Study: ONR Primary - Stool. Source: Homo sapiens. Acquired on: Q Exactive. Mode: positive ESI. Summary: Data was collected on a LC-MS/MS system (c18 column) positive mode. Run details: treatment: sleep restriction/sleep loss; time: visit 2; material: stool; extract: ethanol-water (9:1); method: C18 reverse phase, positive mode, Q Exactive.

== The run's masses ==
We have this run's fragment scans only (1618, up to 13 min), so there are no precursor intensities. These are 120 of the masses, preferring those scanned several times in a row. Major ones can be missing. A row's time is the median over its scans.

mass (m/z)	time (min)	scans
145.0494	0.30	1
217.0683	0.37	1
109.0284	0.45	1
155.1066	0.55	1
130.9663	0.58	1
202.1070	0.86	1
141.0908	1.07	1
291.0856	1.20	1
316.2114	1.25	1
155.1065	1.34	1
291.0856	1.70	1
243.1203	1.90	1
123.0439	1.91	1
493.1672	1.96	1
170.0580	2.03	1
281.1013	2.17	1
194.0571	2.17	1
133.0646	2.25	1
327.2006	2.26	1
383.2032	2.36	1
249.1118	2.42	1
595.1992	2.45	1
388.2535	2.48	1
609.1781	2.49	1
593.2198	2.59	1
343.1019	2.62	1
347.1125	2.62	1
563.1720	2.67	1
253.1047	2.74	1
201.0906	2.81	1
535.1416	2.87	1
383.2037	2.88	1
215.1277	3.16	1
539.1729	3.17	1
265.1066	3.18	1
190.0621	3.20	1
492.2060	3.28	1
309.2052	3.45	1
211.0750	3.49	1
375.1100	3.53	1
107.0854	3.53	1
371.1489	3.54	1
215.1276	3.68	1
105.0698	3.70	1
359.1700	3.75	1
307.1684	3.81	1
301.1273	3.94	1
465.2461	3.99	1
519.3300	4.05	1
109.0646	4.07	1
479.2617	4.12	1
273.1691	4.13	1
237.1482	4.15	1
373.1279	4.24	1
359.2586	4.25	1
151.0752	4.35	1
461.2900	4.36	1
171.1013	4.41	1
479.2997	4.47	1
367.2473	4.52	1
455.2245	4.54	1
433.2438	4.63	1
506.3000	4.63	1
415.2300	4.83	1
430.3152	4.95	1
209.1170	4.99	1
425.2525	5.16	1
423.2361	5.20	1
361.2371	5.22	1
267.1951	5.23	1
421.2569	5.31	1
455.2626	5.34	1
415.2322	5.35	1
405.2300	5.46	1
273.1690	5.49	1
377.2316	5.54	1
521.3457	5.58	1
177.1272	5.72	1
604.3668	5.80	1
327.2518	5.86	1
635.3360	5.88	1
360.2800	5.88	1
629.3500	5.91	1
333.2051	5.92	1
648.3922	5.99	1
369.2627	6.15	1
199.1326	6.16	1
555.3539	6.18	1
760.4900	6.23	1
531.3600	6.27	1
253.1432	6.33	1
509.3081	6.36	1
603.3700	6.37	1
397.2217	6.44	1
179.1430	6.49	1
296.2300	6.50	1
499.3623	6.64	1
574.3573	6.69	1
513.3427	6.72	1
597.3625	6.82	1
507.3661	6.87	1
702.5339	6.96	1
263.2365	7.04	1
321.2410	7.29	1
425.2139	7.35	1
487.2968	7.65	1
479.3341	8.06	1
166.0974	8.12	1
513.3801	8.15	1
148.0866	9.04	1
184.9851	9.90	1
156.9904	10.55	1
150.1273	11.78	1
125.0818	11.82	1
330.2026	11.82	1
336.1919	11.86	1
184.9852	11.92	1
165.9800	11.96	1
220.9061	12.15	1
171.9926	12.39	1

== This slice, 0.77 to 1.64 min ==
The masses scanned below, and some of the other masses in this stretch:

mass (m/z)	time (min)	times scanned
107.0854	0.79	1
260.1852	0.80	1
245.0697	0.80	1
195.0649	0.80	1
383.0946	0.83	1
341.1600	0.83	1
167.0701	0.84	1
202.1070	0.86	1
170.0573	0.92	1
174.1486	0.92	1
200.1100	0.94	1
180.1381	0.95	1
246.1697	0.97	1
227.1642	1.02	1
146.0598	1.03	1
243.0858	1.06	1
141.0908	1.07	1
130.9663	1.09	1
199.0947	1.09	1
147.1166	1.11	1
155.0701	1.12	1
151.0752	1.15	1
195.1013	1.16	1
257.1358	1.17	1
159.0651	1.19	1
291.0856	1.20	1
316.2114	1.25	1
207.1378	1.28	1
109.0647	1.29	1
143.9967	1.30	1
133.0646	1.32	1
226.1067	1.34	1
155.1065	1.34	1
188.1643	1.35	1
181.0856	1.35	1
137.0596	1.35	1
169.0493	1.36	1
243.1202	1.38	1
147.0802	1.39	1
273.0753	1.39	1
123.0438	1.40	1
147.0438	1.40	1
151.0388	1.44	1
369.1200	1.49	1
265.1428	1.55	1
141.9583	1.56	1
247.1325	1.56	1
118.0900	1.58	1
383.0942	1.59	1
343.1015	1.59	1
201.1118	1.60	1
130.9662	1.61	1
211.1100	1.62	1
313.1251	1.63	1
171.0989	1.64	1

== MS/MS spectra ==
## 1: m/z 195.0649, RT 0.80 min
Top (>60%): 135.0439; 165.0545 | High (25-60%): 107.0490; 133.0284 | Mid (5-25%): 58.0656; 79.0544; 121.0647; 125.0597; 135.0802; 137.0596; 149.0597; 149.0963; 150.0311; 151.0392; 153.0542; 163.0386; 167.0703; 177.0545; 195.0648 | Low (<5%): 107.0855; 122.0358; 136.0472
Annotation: C10H11O4+; most likely C10H10O4 as [M+H]+. No structure assigned. Confidence 0.80.
Annotated peaks: 195.0648 C10H11O4+ (precursor); 177.0545 C10H9O3+ loss of H2O; 167.0703 C9H11O3+ loss of CO; 165.0545 C9H9O3+ loss of CH2O; 163.0386 C9H7O3+ loss of CH4O; 153.0542 C8H9O3+ loss of C2H2O; 151.0392 C8H7O3+ loss of C2H4O; 150.0311 C8H6O3+•; 149.0597 C9H9O2+ loss of CH2O2; 137.0596 C8H9O2+ loss of C2H2O2; 135.0439 C8H7O2+ loss of C2H4O2; 133.0284 C8H5O2+ loss of C2H6O2; 125.0597 C7H9O2+ loss of C3H2O2; 121.0647 C8H9O+ loss of C2H2O3; 107.0490 C7H7O+ loss of C3H4O3; 79.0544 C6H7+

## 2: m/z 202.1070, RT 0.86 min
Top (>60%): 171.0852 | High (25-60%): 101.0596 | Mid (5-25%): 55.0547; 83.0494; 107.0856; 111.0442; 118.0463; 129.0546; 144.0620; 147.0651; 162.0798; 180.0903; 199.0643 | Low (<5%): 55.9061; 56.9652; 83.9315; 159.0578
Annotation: Tentative composition C9H16NO4+. Another ion of the same compound would help confirm this. Much of the strong signal is not assigned to this ion.

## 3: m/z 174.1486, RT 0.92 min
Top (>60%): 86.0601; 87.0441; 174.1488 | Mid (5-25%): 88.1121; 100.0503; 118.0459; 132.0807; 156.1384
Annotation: C9H20NO2+; most likely C9H19NO2 as [M+H]+. No structure assigned. Confidence 0.99. Likely class: Carboxylic acids and derivatives.
Annotated peaks: 174.1488 C9H20NO2+ (precursor); 156.1384 C9H18NO+ loss of H2O; 88.1121 C5H14N+ loss of C4H6O2; 87.0441 C4H7O2+ loss of C5H13N; 86.0601 C4H8NO+ loss of C5H12O
Ranked candidates for C9H19NO2 [M+H]+: 4-(pentylamino)butanoic acid, CCCCCNCCCC(=O)O: 0.31; 4-(3-methylbutylamino)butanoic acid, CC(C)CCNCCCC(=O)O: 0.05; other: 0.64

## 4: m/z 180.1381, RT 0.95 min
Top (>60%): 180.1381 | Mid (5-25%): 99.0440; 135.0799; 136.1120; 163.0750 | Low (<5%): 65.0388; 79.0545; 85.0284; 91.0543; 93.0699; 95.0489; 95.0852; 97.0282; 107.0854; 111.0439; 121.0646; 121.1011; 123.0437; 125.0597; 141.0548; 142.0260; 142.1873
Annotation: The ion is C11H18NO+. Confidence 0.99.
Annotated peaks: 180.1381 C11H18NO+ (precursor); 136.1120 C9H14N+ loss of C2H4O; 121.0646 C8H9O+ loss of C3H9N; 107.0854 C8H11+ loss of C3H7NO; 95.0852 C7H11+ loss of C4H7NO; 95.0489 C6H7O+ loss of C5H11N; 93.0699 C7H9+ loss of C4H9NO; 91.0543 C7H7+ loss of C4H11NO; 79.0545 C6H7+; 65.0388 C5H5+

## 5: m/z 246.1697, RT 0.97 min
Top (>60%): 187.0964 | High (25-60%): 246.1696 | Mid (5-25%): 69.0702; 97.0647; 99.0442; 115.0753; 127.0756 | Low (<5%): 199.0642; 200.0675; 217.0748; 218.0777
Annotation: Tentative composition C12H24NO4+. Confidence 0.90.
Annotated peaks: 246.1696 C12H24NO4+ (precursor); 187.0964 C9H15O4+ loss of C3H9N; 127.0756 C7H11O2+; 115.0753 C6H11O2+; 99.0442 C5H7O2+; 97.0647 C6H9O+; 69.0702 C5H9+

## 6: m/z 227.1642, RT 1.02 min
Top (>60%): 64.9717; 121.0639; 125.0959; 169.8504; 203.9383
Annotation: Tentative composition C13H23O3+. Another ion of the same compound would help confirm this.

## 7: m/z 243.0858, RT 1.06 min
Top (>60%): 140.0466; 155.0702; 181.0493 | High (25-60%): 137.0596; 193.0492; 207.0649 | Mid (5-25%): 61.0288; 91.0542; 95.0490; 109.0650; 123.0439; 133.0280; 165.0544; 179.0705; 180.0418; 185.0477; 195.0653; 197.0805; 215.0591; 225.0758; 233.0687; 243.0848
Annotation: C11H15O6+; most likely C11H14O6 as [M+H]+. No structure assigned. Confidence 0.99. Likely class: Organooxygen compounds.
Annotated peaks: 243.0848 C11H15O6+ (precursor); 225.0758 C11H13O5+ loss of H2O; 207.0649 C11H11O4+ loss of 2 H2O; 197.0805 C10H13O4+ loss of CH2O2; 195.0653 C10H11O4+ loss of CH4O2; 193.0492 C10H9O4+; 181.0493 C9H9O4+ loss of C2H6O2; 180.0418 C9H8O4+•; 179.0705 C10H11O3+ loss of CH2O2 + H2O; 165.0544 C9H9O3+ loss of C2H6O3; 155.0702 C8H11O3+ loss of C3H4O3; 140.0466 C7H8O3+•; 137.0596 C8H9O2+; 133.0280 C8H5O2+; 123.0439 C7H7O2+; 109.0650 C7H9O+; 95.0490 C6H7O+; 91.0542 C7H7+; 61.0288 C2H5O2+
Ranked candidates for C11H14O6 [M+H]+: 2,3-dihydroxy-1-(4-hydroxy-3,5-dimethoxyphenyl)propan-1-one, COc1cc(C(=O)C(O)CO)cc(OC)c1O: 0.48; methyl 2-hydroxy-2-(4-hydroxy-3,5-dimethoxyphenyl)acetate, COC(=O)C(O)c1cc(OC)c(O)c(OC)c1: 0.04; other: 0.48

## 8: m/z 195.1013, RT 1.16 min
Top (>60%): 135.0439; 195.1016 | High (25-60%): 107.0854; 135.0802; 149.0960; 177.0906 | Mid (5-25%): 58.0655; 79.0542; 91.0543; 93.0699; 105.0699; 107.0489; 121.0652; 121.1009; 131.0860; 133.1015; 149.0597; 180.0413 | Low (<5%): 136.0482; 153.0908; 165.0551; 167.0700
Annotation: C11H15O3+; most likely C11H14O3 as [M+H]+. No structure assigned. Confidence 0.89.
Annotated peaks: 195.1016 C11H15O3+ (precursor); 177.0906 C11H13O2+ loss of H2O; 167.0700 C9H11O3+ loss of C2H4; 165.0551 C9H9O3+ loss of C2H6; 153.0908 C9H13O2+ loss of C2H2O; 149.0960 C10H13O+ loss of CH2O2; 149.0597 C9H9O2+ loss of C2H6O; 135.0439 C8H7O2+ loss of C3H8O; 131.0860 C10H11+ loss of CH2O2 + H2O; 121.0652 C8H9O+ loss of C3H6O2; 107.0854 C8H11+ loss of C3H4O3; 107.0489 C7H7O+ loss of C4H8O2; 105.0699 C8H9+ loss of C3H6O3; 93.0699 C7H9+; 91.0543 C7H7+; 79.0542 C6H7+
Ranked candidates for C11H14O3 [M+H]+: Galiellalactone, CC1C=C2C(=O)OC3CCC(C1)C23O: 0.19; Dehydrololiolide, (R)-, CC1(C)CC(=O)CC2(C)OC(=O)C=C12: 0.06; 4a,5-dimethyl-4,5,6,7-tetrahydroisochromene-1,3-dione, CC1CCC=C2C(=O)OC(=O)CC21C: 0.04; 8-methyl-2-oxatricyclo[6.3.0.01,5]undecane-3,9-dione, CC12CCC3CC(=O)OC31CCC2=O: 0.03; other: 0.68

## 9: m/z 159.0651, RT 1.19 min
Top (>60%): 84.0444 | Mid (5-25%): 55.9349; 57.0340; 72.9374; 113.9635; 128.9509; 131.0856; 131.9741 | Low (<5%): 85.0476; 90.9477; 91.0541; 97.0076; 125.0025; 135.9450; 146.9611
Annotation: Tentative composition C7H11O4+. Much of the strong signal is not assigned to this ion.

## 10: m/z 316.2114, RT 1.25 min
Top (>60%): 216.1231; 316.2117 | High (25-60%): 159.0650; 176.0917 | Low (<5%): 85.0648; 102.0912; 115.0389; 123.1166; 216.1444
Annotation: Tentatively COC(=O)CCC(=O)OCCN1C(C)(C)CC(O)CC1(C)C (C16H29NO5, [M+H]+). Confidence 0.65.
Annotated peaks: 316.2117 C16H30NO5+ (precursor); 216.1231 C10H18NO4+; 176.0917 C7H14NO4+; 159.0650 C7H11O4+; 102.0912 C5H12NO+
Ranked candidates for C16H29NO5 [M+H]+: COC(=O)CCC(=O)OCCN1C(C)(C)CC(O)CC1(C)C: 0.65; C=C(CC(=O)OC)OOCCN1C(C)(C)CC(O)CC1(C)C: 0.06; COC(=O)CCC(=O)OCCN1C(C)(C)CCC(O)C1(C)C: 0.03; other: 0.26

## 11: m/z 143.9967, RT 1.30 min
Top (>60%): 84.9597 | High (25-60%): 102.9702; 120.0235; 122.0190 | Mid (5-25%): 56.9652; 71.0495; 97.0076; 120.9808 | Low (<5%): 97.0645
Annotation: Reads as inorganic or metal-containing ion. A better scan would help confirm this. Confidence 0.78.

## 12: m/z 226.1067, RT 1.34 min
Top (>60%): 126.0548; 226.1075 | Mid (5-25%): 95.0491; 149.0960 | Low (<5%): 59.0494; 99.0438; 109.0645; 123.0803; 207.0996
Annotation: Formula candidates: C11H16NO4+, score 0.74. Assuming C11H16NO4+: fragment formulas: 149.0960 C10H13O+, 126.0548 C6H8NO2+, 109.0645 C7H9O+, 99.0438 C5H7O2+, 95.0491 C6H7O+, 59.0494 C3H7O+.

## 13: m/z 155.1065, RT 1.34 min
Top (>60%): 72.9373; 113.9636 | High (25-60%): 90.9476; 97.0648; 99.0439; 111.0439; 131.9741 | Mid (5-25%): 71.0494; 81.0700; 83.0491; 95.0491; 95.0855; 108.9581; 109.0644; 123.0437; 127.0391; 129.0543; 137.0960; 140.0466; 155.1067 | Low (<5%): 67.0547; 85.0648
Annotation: C9H15O2+; most likely C9H14O2 as [M+H]+. No structure assigned. Much of the strong signal is not assigned to this ion.

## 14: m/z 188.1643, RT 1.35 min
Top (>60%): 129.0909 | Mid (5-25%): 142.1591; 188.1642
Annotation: C10H22NO2+; most likely C10H22NO2 as [M]+. No structure assigned. A better scan would help confirm this. Confidence 0.83.
Annotated peaks: 188.1642 C10H22NO2+ (precursor); 142.1591 C9H20N+ loss of CH2O2; 129.0909 C7H13O2+ loss of C3H9N
Ranked candidates for C10H22NO2 [M]+: trimethyl(2-pentanoyloxyethyl)azanium, CCCCC(=O)OCC[N+](C)(C)C: 0.17; trimethyl-[2-(3-methylbutanoyloxy)ethyl]azanium, CC(C)CC(=O)OCC[N+](C)(C)C: 0.15; other: 0.68

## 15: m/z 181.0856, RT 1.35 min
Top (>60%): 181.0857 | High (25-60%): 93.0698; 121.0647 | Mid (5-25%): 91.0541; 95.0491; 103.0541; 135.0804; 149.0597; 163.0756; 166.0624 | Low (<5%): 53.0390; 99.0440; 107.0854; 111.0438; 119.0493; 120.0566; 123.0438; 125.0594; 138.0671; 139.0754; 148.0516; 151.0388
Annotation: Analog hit: Vanylglycol | COc1cc(C(O)CO)ccc1O | [M+H-H2O]+ | delta +14.0157 | +CH2. Ion formula C10H13O3+. The formula is firmer than the structure.
Annotated peaks: 181.0857 C10H13O3+ (precursor); 163.0756 C10H11O2+ loss of H2O; 149.0597 C9H9O2+ loss of CH4O; 148.0516 C9H8O2+•; 139.0754 C8H11O2+ loss of C2H2O; 138.0671 C8H10O2+•; 125.0594 C7H9O2+ loss of C3H4O; 123.0438 C7H7O2+ loss of C3H6O; 121.0647 C8H9O+ loss of C2H4O2; 111.0438 C6H7O2+ loss of C4H6O; 103.0541 C8H7+ loss of C2H6O3; 95.0491 C6H7O+ loss of C4H6O2; 93.0698 C7H9+ loss of C3H4O3; 91.0541 C7H7+ loss of C3H6O3; 53.0390 C4H5+

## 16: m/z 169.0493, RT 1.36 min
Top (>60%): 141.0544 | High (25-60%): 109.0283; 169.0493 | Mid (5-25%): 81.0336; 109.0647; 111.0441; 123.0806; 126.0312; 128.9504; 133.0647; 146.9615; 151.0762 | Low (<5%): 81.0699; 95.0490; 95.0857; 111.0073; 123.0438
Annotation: C8H9O4+; most likely C8H8O4 as [M+H]+. No structure assigned. Confidence 0.79.
Annotated peaks: 169.0493 C8H9O4+ (precursor); 141.0544 C7H9O3+ loss of CO; 126.0312 C6H6O3+•; 123.0438 C7H7O2+ loss of CH2O2; 111.0441 C6H7O2+ loss of C2H2O2; 109.0283 C6H5O2+ loss of C2H4O2; 81.0336 C5H5O+ loss of C3H4O3

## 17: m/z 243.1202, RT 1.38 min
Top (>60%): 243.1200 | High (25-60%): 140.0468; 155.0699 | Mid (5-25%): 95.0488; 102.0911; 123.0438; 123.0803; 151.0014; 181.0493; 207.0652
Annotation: Tentative composition C10H20NaO5+. Another ion of the same compound would help confirm this.

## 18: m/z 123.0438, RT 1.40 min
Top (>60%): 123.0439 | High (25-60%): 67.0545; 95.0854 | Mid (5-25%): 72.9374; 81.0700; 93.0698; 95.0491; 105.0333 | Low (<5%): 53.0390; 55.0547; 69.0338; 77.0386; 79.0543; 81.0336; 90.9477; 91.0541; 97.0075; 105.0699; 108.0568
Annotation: C7H7O2+; most likely C7H6O2 as [M+H]+. No structure assigned.

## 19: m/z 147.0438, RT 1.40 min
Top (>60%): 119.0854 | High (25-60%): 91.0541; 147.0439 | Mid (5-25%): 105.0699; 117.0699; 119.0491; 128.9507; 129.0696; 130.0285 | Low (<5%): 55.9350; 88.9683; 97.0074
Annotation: The ion is C9H7O2+.

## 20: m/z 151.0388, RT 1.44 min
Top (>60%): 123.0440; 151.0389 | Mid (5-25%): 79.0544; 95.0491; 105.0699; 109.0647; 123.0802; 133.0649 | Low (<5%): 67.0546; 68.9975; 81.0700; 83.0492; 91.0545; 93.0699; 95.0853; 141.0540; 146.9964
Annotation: The ion is C8H7O3+. Confidence 1.00.
Annotated peaks: 151.0389 C8H7O3+ (precursor); 123.0440 C7H7O2+ loss of CO; 95.0491 C6H7O+ loss of C2O2; 79.0544 C6H7+ loss of C2O3; 68.9975 C3HO2+ loss of C5H6O
Ranked candidates: 2,6-bis(hydroxymethyl)cyclohexa-2,5-diene-1,4-dione, O=C1C=C(CO)C(=O)C(CO)=C1 as [M+H-H2O]+: 0.07; 4-methyl-3,6-dioxocyclohexa-1,4-diene-1-carbaldehyde, CC1=CC(=O)C(C=O)=CC1=O as [M+H]+: 0.04; 3,5-dihydroxy-4,6-dimethylcyclohexa-3,5-diene-1,2-dione, CC1=C(O)C(=O)C(=O)C(C)=C1O as [M+H-H2O]+: 0.03; other: 0.86

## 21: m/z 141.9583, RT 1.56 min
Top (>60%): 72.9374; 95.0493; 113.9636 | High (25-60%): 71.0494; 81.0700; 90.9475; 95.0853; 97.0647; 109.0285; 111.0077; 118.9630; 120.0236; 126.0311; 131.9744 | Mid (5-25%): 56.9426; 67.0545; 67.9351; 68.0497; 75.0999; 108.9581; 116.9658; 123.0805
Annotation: Probably not a sample metabolite as such: iron adduct ion, FeC3H4NO2+. Confidence 0.96.

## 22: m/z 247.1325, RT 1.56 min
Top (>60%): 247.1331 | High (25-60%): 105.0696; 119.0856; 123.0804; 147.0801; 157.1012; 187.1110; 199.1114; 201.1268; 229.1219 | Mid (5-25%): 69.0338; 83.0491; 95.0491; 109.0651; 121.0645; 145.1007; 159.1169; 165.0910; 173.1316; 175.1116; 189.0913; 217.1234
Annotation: The ion is C15H19O3+. Confidence 1.00.
Annotated peaks: 247.1331 C15H19O3+ (precursor); 229.1219 C15H17O2+ loss of H2O; 201.1268 C14H17O+ loss of CH2O2; 199.1114 C14H15O+ loss of CH4O2; 189.0913 C12H13O2+ loss of C3H6O; 187.1110 C13H15O+ loss of C2H4O2; 175.1116 C12H15O+ loss of C3H4O2; 173.1316 C13H17+ loss of C2H2O3; 165.0910 C10H13O2+ loss of C5H6O; 159.1169 C12H15+ loss of C3H4O3; 157.1012 C12H13+ loss of C3H6O3; 147.0801 C10H11O+; 145.1007 C11H13+; 121.0645 C8H9O+; 119.0856 C9H11+; 109.0651 C7H9O+; 105.0696 C8H9+; 95.0491 C6H7O+; 83.0491 C5H7O+; 69.0338 C4H5O+

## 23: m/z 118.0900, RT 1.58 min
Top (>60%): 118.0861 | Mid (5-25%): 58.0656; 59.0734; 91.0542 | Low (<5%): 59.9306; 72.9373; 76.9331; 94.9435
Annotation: No confident match or formula.

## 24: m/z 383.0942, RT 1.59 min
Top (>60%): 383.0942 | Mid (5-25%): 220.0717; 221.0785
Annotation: Tentative composition C15H20NaO10+. Confidence 0.60.
Annotated peaks: 383.0942 C15H20NaO10+ (precursor); 221.0785 C10H14NaO4+

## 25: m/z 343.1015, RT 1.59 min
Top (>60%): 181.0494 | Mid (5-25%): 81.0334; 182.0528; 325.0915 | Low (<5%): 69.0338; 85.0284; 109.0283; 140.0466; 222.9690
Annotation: Tentatively COc1cc(C(=O)OCC2OC(O)C(O)C(O)C2O)cc(OC)c1O or a related isomer (C15H20O10, [M+H-H2O]+). Confidence 0.58. Likely class: Tannins.
Annotated peaks: 325.0915 C15H17O8+ loss of H2O; 181.0494 C9H9O4+; 109.0283 C6H5O2+; 85.0284 C4H5O2+; 81.0334 C5H5O+

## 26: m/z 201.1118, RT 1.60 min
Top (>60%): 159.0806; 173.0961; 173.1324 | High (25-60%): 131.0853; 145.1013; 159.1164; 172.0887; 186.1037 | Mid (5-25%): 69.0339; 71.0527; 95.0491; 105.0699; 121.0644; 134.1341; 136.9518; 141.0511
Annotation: Tentative composition C10H17O4+. Another ion of the same compound would help confirm this.

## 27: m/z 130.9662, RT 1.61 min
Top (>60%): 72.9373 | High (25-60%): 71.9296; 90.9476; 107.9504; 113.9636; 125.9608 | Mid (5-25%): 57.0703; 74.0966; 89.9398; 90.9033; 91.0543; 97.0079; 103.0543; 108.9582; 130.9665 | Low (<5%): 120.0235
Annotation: Reads as inorganic or metal-containing ion. Confidence 0.80.

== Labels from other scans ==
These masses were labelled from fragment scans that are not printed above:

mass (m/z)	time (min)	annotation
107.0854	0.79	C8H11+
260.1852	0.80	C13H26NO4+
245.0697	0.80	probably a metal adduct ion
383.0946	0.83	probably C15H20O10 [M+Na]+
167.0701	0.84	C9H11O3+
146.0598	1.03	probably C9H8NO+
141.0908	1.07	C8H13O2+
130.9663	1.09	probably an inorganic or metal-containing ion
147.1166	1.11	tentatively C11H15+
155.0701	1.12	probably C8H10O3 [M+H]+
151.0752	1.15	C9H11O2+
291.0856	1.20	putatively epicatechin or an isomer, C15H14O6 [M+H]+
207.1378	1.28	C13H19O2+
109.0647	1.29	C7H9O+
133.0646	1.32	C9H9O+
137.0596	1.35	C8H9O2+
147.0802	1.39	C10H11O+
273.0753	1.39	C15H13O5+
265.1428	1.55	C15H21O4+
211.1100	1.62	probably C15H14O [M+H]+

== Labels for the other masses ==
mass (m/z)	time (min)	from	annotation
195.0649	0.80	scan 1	probably C10H10O4 [M+H]+
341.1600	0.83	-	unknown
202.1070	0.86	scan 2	tentatively C9H16NO4+ (the spectrum may be mixed)
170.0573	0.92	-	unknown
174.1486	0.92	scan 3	probably C9H19NO2 [M+H]+
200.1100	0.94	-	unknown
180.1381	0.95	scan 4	C11H18NO+
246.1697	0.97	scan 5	tentatively C12H24NO4+
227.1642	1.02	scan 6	tentatively C13H23O3+
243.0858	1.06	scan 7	probably C11H14O6 [M+H]+
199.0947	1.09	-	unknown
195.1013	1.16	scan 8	probably C11H14O3 [M+H]+
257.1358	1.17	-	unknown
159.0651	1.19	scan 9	tentatively C7H11O4+ (the spectrum may be mixed)
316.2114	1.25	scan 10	tentatively COC(=O)CCC(=O)OCCN1C(C)(C)CC(O)CC1(C)C, C16H29NO5 [M+H]+, usually a lab contaminant
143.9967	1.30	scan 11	probably an inorganic or metal-containing ion
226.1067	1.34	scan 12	unknown
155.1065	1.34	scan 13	probably C9H14O2 [M+H]+ (the spectrum may be mixed)
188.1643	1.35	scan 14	probably C10H22NO2 [M]+
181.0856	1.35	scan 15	C10H13O3+
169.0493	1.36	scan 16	probably C8H8O4 [M+H]+
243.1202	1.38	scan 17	tentatively C10H20NaO5+
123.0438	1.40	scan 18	probably C7H6O2 [M+H]+
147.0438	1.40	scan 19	probably C9H7O2+
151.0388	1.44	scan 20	C8H7O3+
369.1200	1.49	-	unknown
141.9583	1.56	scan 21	probably an iron adduct ion
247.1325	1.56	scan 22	C15H19O3+
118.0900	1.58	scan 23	unknown
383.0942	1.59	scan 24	tentatively C15H20NaO10+
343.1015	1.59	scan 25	tentatively COc1cc(C(=O)OCC2OC(O)C(O)C(O)C2O)cc(OC)c1O or an isomer, C15H20O10 [M+H-H2O]+
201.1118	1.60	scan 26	tentatively C10H17O4+
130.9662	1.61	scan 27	probably an inorganic or metal-containing ion
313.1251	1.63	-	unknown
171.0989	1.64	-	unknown